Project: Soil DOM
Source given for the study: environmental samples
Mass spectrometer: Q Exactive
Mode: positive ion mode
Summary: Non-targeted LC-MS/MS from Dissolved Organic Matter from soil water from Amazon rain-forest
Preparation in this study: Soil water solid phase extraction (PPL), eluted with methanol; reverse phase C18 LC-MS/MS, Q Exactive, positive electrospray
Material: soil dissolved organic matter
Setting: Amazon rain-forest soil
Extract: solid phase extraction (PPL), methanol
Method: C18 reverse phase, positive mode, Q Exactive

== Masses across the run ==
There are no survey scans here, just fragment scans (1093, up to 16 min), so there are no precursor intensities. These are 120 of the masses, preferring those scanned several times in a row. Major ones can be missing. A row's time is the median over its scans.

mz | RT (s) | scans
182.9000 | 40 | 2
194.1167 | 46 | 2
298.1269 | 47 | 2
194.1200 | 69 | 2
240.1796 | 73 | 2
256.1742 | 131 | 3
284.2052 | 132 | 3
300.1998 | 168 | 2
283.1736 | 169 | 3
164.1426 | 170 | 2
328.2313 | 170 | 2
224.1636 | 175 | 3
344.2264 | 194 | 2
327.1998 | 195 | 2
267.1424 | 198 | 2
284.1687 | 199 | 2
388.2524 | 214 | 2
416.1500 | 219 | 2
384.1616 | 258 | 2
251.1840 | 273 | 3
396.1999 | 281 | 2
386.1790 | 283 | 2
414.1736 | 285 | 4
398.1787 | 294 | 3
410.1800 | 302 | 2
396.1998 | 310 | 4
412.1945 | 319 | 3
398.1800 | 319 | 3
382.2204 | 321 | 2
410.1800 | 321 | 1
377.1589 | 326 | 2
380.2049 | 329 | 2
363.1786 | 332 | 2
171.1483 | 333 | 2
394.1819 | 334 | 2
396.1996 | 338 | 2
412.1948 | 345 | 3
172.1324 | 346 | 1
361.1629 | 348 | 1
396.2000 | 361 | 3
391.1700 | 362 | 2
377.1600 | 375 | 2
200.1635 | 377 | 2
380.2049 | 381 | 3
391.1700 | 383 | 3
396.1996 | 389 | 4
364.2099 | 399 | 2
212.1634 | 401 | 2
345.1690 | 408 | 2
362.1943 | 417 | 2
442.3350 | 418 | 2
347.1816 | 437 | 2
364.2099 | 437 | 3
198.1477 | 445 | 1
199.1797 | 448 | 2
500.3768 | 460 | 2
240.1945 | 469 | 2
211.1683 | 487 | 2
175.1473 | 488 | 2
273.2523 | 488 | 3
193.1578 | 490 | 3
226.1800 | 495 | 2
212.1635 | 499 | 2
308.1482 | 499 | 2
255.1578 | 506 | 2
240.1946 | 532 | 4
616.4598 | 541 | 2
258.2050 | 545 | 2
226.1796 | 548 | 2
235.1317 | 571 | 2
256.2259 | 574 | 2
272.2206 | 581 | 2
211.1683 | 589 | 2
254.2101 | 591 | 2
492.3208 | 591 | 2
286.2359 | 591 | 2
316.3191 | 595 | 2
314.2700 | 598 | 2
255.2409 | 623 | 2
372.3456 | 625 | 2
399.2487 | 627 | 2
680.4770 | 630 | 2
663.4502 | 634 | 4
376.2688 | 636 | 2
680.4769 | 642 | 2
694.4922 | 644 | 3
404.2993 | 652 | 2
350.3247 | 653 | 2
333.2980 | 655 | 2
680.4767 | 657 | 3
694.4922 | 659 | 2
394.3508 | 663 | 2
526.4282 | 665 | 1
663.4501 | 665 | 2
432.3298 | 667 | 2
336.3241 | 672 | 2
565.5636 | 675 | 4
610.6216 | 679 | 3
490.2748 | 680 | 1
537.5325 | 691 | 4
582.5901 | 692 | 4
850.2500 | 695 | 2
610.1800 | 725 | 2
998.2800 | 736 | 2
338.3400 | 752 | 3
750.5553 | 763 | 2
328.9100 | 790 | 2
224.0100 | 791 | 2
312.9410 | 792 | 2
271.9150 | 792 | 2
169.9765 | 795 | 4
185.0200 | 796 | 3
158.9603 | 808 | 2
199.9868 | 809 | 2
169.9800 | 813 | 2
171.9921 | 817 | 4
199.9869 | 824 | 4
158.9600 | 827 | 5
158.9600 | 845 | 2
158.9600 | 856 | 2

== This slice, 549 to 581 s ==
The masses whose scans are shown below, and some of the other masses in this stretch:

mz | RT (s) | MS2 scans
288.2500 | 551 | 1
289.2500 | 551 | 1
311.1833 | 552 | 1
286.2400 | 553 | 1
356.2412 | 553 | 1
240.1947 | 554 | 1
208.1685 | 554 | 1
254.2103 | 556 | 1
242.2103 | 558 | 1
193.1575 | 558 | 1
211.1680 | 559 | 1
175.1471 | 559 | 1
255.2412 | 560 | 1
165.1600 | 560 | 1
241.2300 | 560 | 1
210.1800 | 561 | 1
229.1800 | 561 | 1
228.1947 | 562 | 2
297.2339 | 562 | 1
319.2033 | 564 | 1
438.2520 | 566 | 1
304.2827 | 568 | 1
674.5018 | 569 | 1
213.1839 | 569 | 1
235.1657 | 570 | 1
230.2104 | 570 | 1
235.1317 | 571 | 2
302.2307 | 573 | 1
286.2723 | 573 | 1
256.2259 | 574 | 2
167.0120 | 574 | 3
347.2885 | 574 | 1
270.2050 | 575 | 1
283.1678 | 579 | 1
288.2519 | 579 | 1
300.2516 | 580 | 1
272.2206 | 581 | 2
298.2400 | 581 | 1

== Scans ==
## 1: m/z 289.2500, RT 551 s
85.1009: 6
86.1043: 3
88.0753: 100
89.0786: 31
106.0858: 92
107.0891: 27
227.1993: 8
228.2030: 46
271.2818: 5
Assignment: Fragments with one fitting formula: 106.0858 C4H12NO2+, 88.0753 C4H10NO+, 85.1009 C6H13+.

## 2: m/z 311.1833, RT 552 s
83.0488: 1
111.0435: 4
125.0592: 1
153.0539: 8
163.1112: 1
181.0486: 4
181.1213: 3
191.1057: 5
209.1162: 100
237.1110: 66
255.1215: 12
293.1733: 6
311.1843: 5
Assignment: Best ion formula, uncertain: C17H27O5+.
Peaks: 111.0435 = C6H7O2+ | 153.0539 = C8H9O3+ | 181.0486 = C9H9O4+ | 191.1057 = C12H15O2+ | 209.1162 = C12H17O3+ | 237.1110 = C13H17O4+ loss of C4H10O | 255.1215 = C13H19O5+ loss of C4H8 | 293.1733 = C17H25O4+ loss of H2O | 311.1843 = C17H27O5+ (precursor)

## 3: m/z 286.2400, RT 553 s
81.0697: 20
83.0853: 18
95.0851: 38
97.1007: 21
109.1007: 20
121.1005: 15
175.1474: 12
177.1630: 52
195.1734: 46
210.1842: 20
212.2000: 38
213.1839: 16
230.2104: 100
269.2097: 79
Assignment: Fragments with one fitting formula: 83.0853 C6H11+, 81.0697 C6H9+.

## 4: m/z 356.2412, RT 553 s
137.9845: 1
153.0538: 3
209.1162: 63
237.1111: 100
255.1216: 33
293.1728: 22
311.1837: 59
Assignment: Likely formula C19H30O5 ([M+NH4]+, ion C19H34NO5+).
Peaks: 209.1162 = C12H17O3+ | 255.1216 = C13H19O5+ | 293.1728 = C17H25O4+ | 311.1837 = C17H27O5+ loss of C2H7N

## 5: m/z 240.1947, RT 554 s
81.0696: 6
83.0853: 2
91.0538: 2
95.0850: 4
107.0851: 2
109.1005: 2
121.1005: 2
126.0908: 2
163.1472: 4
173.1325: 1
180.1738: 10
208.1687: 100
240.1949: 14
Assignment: Ion formula C14H26NO2+; adduct and structure open.
Peaks: 81.0696 = C6H9+ | 180.1738 = C12H22N+ loss of C2H4O2 | 208.1687 = C13H22NO+ loss of CH4O | 240.1949 = C14H26NO2+ (precursor)

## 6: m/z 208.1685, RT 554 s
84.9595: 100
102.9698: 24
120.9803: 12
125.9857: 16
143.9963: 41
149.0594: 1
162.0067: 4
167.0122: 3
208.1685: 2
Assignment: Best ion formula, uncertain: C13H22NO+. This ion alone may not settle the call. Some main peaks are unassigned, so the spectrum may be mixed.

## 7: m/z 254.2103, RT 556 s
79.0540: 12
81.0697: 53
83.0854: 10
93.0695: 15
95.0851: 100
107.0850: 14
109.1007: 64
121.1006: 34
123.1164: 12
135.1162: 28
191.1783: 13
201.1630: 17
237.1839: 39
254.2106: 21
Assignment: Ion formula C15H28NO2+; adduct and structure open.
Peaks: 79.0540 = C6H7+ | 81.0697 = C6H9+ | 83.0854 = C6H11+ | 93.0695 = C7H9+ | 95.0851 = C7H11+ | 107.0850 = C8H11+ | 109.1007 = C8H13+ | 121.1006 = C9H13+ | 123.1164 = C9H15+ | 135.1162 = C10H15+ | 191.1783 = C14H23+ loss of CH5NO2 | 201.1630 = C15H21+ loss of 2 H2O + NH3 | 237.1839 = C15H25O2+ loss of NH3 | 254.2106 = C15H28NO2+ (precursor)

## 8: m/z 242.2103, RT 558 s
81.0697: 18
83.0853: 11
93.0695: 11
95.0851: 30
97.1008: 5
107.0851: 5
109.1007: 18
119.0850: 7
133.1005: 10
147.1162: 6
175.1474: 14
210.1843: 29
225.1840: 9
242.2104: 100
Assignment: Ion formula C14H28NO2+; adduct and structure open.
Peaks: 81.0697 = C6H9+ | 83.0853 = C6H11+ | 93.0695 = C7H9+ | 95.0851 = C7H11+ | 97.1008 = C7H13+ | 107.0851 = C8H11+ | 109.1007 = C8H13+ | 119.0850 = C9H11+ | 133.1005 = C10H13+ | 147.1162 = C11H15+ | 175.1474 = C13H19+ | 210.1843 = C13H24NO+ loss of CH4O | 225.1840 = C14H25O2+ loss of NH3 | 242.2104 = C14H28NO2+ (precursor)

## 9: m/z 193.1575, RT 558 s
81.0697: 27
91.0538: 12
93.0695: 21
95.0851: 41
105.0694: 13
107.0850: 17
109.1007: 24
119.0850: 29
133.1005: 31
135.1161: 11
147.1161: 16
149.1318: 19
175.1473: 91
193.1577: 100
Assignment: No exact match. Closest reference: FA 14:1 ([M+H-H2O]+ 209.1900), shifted by -16.0313 (-CH4). (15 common, 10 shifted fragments) That gives C13H21O+. The scaffold is a hypothesis.
Peaks: 81.0697 = C6H9+ | 91.0538 = C7H7+ | 93.0695 = C7H9+ | 95.0851 = C7H11+ loss of C6H10O | 105.0694 = C8H9+ loss of C5H12O | 107.0850 = C8H11+ loss of C5H10O | 109.1007 = C8H13+ loss of C5H8O | 119.0850 = C9H11+ loss of C4H10O | 133.1005 = C10H13+ loss of C3H8O | 135.1161 = C10H15+ loss of C3H6O | 147.1161 = C11H15+ loss of C2H6O | 149.1318 = C11H17+ loss of C2H4O | 175.1473 = C13H19+ loss of H2O | 193.1577 = C13H21O+ (precursor)

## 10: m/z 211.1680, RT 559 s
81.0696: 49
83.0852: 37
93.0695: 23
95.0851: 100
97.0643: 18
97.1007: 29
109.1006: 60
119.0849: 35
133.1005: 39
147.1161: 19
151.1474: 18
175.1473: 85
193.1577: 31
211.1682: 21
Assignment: Probably FA 13:1;O, C13H24O3, as [M+H-H2O]+.
Peaks: 81.0696 = C6H9+ | 83.0852 = C6H11+ | 93.0695 = C7H9+ | 95.0851 = C7H11+ | 97.0643 = C6H9O+ | 97.1007 = C7H13+ | 109.1006 = C8H13+ | 133.1005 = C10H13+ | 147.1161 = C11H15+ | 151.1474 = C11H19+ loss of C2H4O2 | 175.1473 = C13H19+ loss of 2 H2O | 193.1577 = C13H21O+ loss of H2O | 211.1682 = C13H23O2+ (precursor)

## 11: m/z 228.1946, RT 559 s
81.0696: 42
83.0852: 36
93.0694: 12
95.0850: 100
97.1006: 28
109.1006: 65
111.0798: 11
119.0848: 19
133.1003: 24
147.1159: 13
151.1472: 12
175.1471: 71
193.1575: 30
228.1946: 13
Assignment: Ion formula C13H26NO2+; adduct and structure open. Likely class: Fatty Acyls.
Peaks: 81.0696 = C6H9+ | 83.0852 = C6H11+ | 93.0694 = C7H9+ | 95.0850 = C7H11+ | 97.1006 = C7H13+ | 109.1006 = C8H13+ | 111.0798 = C7H11O+ | 119.0848 = C9H11+ | 133.1003 = C10H13+ | 147.1159 = C11H15+ | 151.1472 = C11H19+ loss of C2H7NO2 | 175.1471 = C13H19+ loss of 2 H2O + NH3 | 193.1575 = C13H21O+ loss of H2O + NH3 | 228.1946 = C13H26NO2+ (precursor)

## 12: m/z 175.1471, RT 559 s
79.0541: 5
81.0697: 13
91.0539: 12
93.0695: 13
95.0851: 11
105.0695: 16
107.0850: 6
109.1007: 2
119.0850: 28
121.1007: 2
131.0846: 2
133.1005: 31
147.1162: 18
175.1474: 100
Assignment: Ion formula C13H19+; adduct and structure open. Possibly formed in the source.
Peaks: 79.0541 = C6H7+ loss of C7H12 | 81.0697 = C6H9+ loss of C7H10 | 91.0539 = C7H7+ loss of C6H12 | 93.0695 = C7H9+ loss of C6H10 | 95.0851 = C7H11+ loss of C6H8 | 105.0695 = C8H9+ loss of C5H10 | 107.0850 = C8H11+ loss of C5H8 | 109.1007 = C8H13+ loss of C5H6 | 119.0850 = C9H11+ loss of C4H8 | 121.1007 = C9H13+ loss of C4H6 | 131.0846 = C10H11+ loss of C3H8 | 133.1005 = C10H13+ loss of C3H6 | 147.1162 = C11H15+ loss of C2H4 | 175.1474 = C13H19+ (precursor)

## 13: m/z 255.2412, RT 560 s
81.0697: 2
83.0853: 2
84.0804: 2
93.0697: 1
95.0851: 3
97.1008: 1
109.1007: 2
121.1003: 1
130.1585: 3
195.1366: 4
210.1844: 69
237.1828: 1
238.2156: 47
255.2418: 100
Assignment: Ion formula C15H31N2O+; adduct and structure open.
Peaks: 95.0851 = C7H11+ | 130.1585 = C8H20N+ | 210.1844 = C13H24NO+ loss of C2H7N | 238.2156 = C15H28NO+ loss of NH3 | 255.2418 = C15H31N2O+ (precursor)

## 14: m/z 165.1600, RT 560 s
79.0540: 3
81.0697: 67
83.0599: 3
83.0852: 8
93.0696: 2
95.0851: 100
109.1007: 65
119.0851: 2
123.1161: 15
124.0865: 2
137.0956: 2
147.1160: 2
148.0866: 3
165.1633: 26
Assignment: No confident match or formula.

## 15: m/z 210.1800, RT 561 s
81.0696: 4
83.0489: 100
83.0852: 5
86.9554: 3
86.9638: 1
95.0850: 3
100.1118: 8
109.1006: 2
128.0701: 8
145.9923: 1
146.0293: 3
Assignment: Unknown.

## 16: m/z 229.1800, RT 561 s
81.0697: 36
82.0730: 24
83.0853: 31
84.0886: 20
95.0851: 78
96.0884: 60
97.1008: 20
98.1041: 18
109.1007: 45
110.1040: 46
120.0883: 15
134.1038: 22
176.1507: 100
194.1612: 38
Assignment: Likely formula C13H24O3 ([M+H]+, ion C13H25O3+). Some main peaks are unassigned, so the spectrum may be mixed.

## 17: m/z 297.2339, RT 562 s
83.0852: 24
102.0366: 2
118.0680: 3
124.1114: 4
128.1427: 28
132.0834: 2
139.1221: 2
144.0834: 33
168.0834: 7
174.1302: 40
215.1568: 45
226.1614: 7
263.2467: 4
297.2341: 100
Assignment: Ranked ion formulas (unconfirmed): C17H33N2S+ 0.58. Top candidate: [M+H]+ of C17H32N2S. Under C17H33N2S+: fragment formulas: 263.2467 C17H31N2+, 226.1614 C13H24NS+, 215.1568 C11H23N2S+, 174.1302 C9H20NS+, 168.0834 C9H14NS+, 144.0834 C7H14NS+, 139.1221 C8H15N2+, 132.0834 C6H14NS+, 128.1427 C8H18N+, 124.1114 C8H14N+, 118.0680 C5H12NS+, 102.0366 C4H8NS+, 83.0852 C6H11+.

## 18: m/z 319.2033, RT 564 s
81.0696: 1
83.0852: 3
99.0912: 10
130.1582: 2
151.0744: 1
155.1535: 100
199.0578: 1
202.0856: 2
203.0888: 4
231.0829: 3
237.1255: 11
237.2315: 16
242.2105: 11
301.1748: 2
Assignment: Ranked ion formulas (unconfirmed): C15H31N2O3S+ 0.44. Fragments with one fitting formula: 155.1535 C9H19N2+, 99.0912 C5H11N2+.

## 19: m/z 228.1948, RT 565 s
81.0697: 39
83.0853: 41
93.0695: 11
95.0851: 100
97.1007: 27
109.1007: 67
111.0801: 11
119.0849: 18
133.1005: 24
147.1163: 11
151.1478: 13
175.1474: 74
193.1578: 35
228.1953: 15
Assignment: Ion formula C13H26NO2+; adduct and structure open.
Peaks: 81.0697 = C6H9+ | 83.0853 = C6H11+ | 93.0695 = C7H9+ | 95.0851 = C7H11+ | 97.1007 = C7H13+ | 109.1007 = C8H13+ | 111.0801 = C7H11O+ | 119.0849 = C9H11+ | 133.1005 = C10H13+ | 147.1163 = C11H15+ | 151.1478 = C11H19+ loss of C2H7NO2 | 175.1474 = C13H19+ loss of 2 H2O + NH3 | 193.1578 = C13H21O+ loss of H2O + NH3 | 228.1953 = C13H26NO2+ (precursor)

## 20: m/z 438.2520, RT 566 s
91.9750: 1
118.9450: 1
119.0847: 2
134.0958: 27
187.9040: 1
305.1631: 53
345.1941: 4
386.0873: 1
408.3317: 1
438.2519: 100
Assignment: Likely formula C29H31N3O ([M+H]+, ion C29H32N3O+).
Peaks: 134.0958 = C9H12N+ | 305.1631 = C20H21N2O+ | 345.1941 = C23H25N2O+ loss of C6H7N | 438.2519 = C29H32N3O+ (precursor)

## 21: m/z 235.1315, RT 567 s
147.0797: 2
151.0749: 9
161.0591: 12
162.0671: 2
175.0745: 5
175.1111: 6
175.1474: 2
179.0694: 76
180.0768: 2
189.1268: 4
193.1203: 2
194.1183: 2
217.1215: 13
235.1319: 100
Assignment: Ion formula C14H19O3+; adduct and structure open.
Peaks: 151.0749 = C9H11O2+ loss of C5H8O | 161.0591 = C10H9O2+ loss of C4H10O | 175.0745 = C11H11O2+ loss of C3H8O | 175.1111 = C12H15O+ loss of C2H4O2 | 179.0694 = C10H11O3+ loss of C4H8 | 189.1268 = C13H17O+ loss of CH2O2 | 217.1215 = C14H17O2+ loss of H2O | 235.1319 = C14H19O3+ (precursor)

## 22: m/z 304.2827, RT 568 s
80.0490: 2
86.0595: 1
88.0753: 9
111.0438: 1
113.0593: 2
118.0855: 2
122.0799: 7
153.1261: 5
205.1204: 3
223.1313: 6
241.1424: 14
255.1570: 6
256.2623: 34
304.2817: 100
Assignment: Ion formula C17H38NO3+; adduct and structure open.
Candidates for C17H37NO3 [M+H]+, with the chance of each: N,N-bis(2-hydroxyethyl)tridecan-1-amine oxide, CCCCCCCCCCCCC[N+]([O-])(CCO)CCO: 39% | none of these: 61%
Peaks: 80.0490 = C5H6N+ | 88.0753 = C4H10NO+ | 113.0593 = C6H9O2+ | 118.0855 = C5H12NO2+ | 122.0799 = C4H12NO3+ | 153.1261 = C10H17O+ | 256.2623 = C16H34NO+ loss of CH4O2 | 304.2817 = C17H38NO3+ (precursor)

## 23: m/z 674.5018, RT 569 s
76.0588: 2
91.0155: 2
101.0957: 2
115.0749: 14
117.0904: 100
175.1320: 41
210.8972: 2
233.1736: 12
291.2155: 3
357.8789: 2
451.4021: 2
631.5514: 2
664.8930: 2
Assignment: Likely PPG (11), CC(O)COC(C)COC(C)COC(C)COC(C)COC(C)COC(C)COC(C)COC(C)COC(C)COC(C)CO (C33H68O12, [M+NH4]+). Likely class: Organooxygen compounds.
Candidates for C33H68O12 [M+NH4]+, with the chance of each: PPG (11), CC(O)COC(C)COC(C)COC(C)COC(C)COC(C)COC(C)COC(C)COC(C)COC(C)COC(C)CO: 70% | none of these: 30%
Peaks: 115.0749 = C6H11O2+ | 117.0904 = C6H13O2+ | 175.1320 = C9H19O3+ | 233.1736 = C12H25O4+

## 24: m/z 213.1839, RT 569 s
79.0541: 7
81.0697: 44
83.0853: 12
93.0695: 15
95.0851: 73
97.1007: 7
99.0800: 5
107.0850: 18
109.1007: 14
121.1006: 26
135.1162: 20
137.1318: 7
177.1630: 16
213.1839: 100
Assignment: Ion formula C13H25O2+; adduct and structure open.
Peaks: 79.0541 = C6H7+ | 81.0697 = C6H9+ | 83.0853 = C6H11+ | 93.0695 = C7H9+ | 95.0851 = C7H11+ | 97.1007 = C7H13+ | 99.0800 = C6H11O+ | 107.0850 = C8H11+ | 109.1007 = C8H13+ | 135.1162 = C10H15+ | 137.1318 = C10H17+ loss of C3H8O2 | 177.1630 = C13H21+ loss of 2 H2O | 213.1839 = C13H25O2+ (precursor)

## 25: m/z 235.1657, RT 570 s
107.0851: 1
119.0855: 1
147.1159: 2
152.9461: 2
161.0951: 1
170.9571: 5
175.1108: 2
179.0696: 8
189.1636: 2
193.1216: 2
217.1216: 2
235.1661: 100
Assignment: No annotation.

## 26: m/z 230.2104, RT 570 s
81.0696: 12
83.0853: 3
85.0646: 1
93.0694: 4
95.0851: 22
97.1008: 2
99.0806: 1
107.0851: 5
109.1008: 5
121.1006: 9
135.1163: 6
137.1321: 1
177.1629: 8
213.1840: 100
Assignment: Likely formula C13H24O2 ([M+NH4]+, ion C13H28NO2+). Likely class: Organooxygen compounds.
Candidates for C13H24O2 [M+NH4]+, with the chance of each: 11-methyldodecane-2,10-dione, CC(=O)CCCCCCCC(=O)C(C)C: 8% | tridecane-2,12-dione, CC(=O)CCCCCCCCCC(C)=O: 5% | none of these: 87%
Peaks: 81.0696 = C6H9+ | 95.0851 = C7H11+ | 107.0851 = C8H11+ | 109.1008 = C8H13+ | 121.1006 = C9H13+ | 135.1163 = C10H15+ | 177.1629 = C13H21+ loss of 2 H2O + NH3 | 213.1840 = C13H25O2+ loss of NH3

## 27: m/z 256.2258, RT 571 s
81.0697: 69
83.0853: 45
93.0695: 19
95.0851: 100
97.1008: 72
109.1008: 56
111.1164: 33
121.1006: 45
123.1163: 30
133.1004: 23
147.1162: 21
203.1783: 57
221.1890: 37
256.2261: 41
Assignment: Ion formula C15H30NO2+; adduct and structure open.
Peaks: 81.0697 = C6H9+ | 83.0853 = C6H11+ | 93.0695 = C7H9+ | 95.0851 = C7H11+ | 97.1008 = C7H13+ | 109.1008 = C8H13+ | 111.1164 = C8H15+ | 121.1006 = C9H13+ | 123.1163 = C9H15+ | 133.1004 = C10H13+ | 203.1783 = C15H23+ loss of 2 H2O + NH3 | 221.1890 = C15H25O+ loss of H2O + NH3 | 256.2261 = C15H30NO2+ (precursor)

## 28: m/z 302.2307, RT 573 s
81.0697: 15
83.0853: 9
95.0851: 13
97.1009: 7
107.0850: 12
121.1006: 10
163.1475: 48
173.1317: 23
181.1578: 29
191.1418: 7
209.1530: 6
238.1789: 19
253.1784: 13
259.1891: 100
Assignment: Best ion formula, uncertain: C16H32NO4+.
Peaks: 81.0697 = C6H9+ | 83.0853 = C6H11+ | 95.0851 = C7H11+ | 97.1009 = C7H13+ | 107.0850 = C8H11+ | 121.1006 = C9H13+ | 163.1475 = C12H19+ | 173.1317 = C13H17+ | 181.1578 = C12H21O+ | 191.1418 = C13H19O+ | 209.1530 = C13H21O2+ | 238.1789 = C14H24NO2+ | 253.1784 = C15H25O3+ | 259.1891 = C14H27O4+ loss of C2H5N

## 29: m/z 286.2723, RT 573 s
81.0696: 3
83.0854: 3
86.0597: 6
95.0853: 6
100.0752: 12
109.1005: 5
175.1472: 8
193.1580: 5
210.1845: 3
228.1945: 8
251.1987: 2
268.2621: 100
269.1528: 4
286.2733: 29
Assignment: Ion formula C17H36NO2+; adduct and structure open.
Peaks: 86.0597 = C4H8NO+ | 95.0853 = C7H11+ | 100.0752 = C5H10NO+ | 109.1005 = C8H13+ | 228.1945 = C13H26NO2+ loss of C4H10 | 268.2621 = C17H34NO+ loss of H2O | 286.2733 = C17H36NO2+ (precursor)

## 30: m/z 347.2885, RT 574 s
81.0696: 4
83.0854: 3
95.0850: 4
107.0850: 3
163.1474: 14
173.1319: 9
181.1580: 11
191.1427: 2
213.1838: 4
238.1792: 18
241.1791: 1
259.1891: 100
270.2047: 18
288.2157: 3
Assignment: Ranked ion formulas (unconfirmed): C18H39N2O4+ 0.84. Under C18H39N2O4+: assigned product ions: 270.2047 C15H28NO3+, 259.1891 C14H27O4+, 181.1580 C12H21O+, 173.1319 C13H17+, 163.1474 C12H19+.

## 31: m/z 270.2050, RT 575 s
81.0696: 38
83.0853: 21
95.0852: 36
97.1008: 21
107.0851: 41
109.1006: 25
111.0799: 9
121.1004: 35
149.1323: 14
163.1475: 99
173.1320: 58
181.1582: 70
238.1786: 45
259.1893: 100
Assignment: Ion formula C15H28NO3+; adduct and structure open.
Peaks: 81.0696 = C6H9+ | 83.0853 = C6H11+ | 95.0852 = C7H11+ | 97.1008 = C7H13+ | 107.0851 = C8H11+ | 109.1006 = C8H13+ | 111.0799 = C7H11O+ | 121.1004 = C9H13+ | 149.1323 = C11H17+ | 163.1475 = C12H19+ | 173.1320 = C13H17+ | 181.1582 = C12H21O+ loss of C3H7NO2 | 238.1786 = C14H24NO2+ loss of CH4O

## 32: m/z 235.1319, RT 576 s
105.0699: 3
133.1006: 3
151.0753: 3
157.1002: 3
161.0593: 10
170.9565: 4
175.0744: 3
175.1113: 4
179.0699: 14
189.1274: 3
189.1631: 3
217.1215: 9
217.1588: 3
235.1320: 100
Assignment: Ion formula C14H19O3+; adduct and structure open.
Peaks: 105.0699 = C8H9+ | 133.1006 = C10H13+ | 151.0753 = C9H11O2+ loss of C5H8O | 157.1002 = C12H13+ loss of C2H6O3 | 161.0593 = C10H9O2+ loss of C4H10O | 175.0744 = C11H11O2+ loss of C3H8O | 175.1113 = C12H15O+ loss of C2H4O2 | 179.0699 = C10H11O3+ loss of C4H8 | 189.1274 = C13H17O+ loss of CH2O2 | 217.1215 = C14H17O2+ loss of H2O | 235.1320 = C14H19O3+ (precursor)

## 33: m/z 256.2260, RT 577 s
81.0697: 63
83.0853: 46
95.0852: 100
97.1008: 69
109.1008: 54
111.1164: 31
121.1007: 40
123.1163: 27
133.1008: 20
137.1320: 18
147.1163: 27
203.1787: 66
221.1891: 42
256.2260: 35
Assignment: Ion formula C15H30NO2+; adduct and structure open.
Peaks: 81.0697 = C6H9+ | 83.0853 = C6H11+ | 95.0852 = C7H11+ | 97.1008 = C7H13+ | 109.1008 = C8H13+ | 111.1164 = C8H15+ | 121.1007 = C9H13+ | 123.1163 = C9H15+ | 133.1008 = C10H13+ | 137.1320 = C10H17+ | 203.1787 = C15H23+ loss of 2 H2O + NH3 | 221.1891 = C15H25O+ loss of H2O + NH3 | 256.2260 = C15H30NO2+ (precursor)

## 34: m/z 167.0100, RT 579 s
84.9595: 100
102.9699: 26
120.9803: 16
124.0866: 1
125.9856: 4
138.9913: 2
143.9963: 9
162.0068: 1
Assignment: Likely calcium adduct ion: CaC3H8N2O2Na+.

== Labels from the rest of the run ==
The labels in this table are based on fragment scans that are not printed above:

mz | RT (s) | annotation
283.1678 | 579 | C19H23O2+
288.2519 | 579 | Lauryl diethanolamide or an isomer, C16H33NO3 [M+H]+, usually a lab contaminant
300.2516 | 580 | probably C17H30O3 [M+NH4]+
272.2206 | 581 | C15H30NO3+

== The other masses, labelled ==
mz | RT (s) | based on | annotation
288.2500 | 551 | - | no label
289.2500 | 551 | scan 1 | no label
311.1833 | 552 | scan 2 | tentatively C17H27O5+
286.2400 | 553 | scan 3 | no label
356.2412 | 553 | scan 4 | probably C19H30O5 [M+NH4]+
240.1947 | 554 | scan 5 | C14H26NO2+
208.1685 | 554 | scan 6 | tentatively C13H22NO+ (the spectrum may be mixed)
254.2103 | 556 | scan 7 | C15H28NO2+
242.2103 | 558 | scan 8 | C14H28NO2+
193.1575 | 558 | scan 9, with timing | probably [M+H-2H2O]+ of the molecule that gives 211.1680 (likely FA 13:1;O)
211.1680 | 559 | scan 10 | likely FA 13:1;O, C13H24O3 [M+H-H2O]+
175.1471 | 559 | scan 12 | C13H19+
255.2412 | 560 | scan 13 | C15H31N2O+
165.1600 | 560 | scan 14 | no label
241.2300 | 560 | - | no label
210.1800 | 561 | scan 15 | no label
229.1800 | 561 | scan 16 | probably C13H24O3 [M+H]+ (the spectrum may be mixed)
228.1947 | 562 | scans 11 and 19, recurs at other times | C13H26NO2+ (perhaps background, or a peak's tail)
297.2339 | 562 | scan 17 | no label
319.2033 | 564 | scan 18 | no label
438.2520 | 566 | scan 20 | probably C29H31N3O [M+H]+
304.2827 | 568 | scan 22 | C17H38NO3+
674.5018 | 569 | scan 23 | likely PPG (11), C33H68O12 [M+NH4]+, usually a lab contaminant
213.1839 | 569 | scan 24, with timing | probably [M+H]+ of the molecule that gives 230.2104 (C13H24O2)
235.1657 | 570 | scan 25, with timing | probably [M+Na]+ of the molecule that gives 230.2104 (C13H24O2)
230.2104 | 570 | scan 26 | probably C13H24O2 [M+NH4]+
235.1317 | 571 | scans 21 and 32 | C14H19O3+
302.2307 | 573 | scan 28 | tentatively C16H32NO4+
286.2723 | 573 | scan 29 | C17H36NO2+
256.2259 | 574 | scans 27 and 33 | C15H30NO2+
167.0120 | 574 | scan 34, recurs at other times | probably a calcium adduct ion (perhaps background, or a peak's tail)
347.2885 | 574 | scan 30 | no label
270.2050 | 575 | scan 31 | C15H28NO3+
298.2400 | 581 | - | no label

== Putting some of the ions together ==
- At 559 s, 2 masses probably come from one molecule, likely FA 13:1;O (C13H24O3): 211.1680 [M+H-H2O]+ and 193.1575 [M+H-2H2O]+.
- At 570 s, 3 masses probably come from one molecule, C13H24O2: 230.2104 [M+NH4]+, 213.1839 [M+H]+ and 235.1657 [M+Na]+.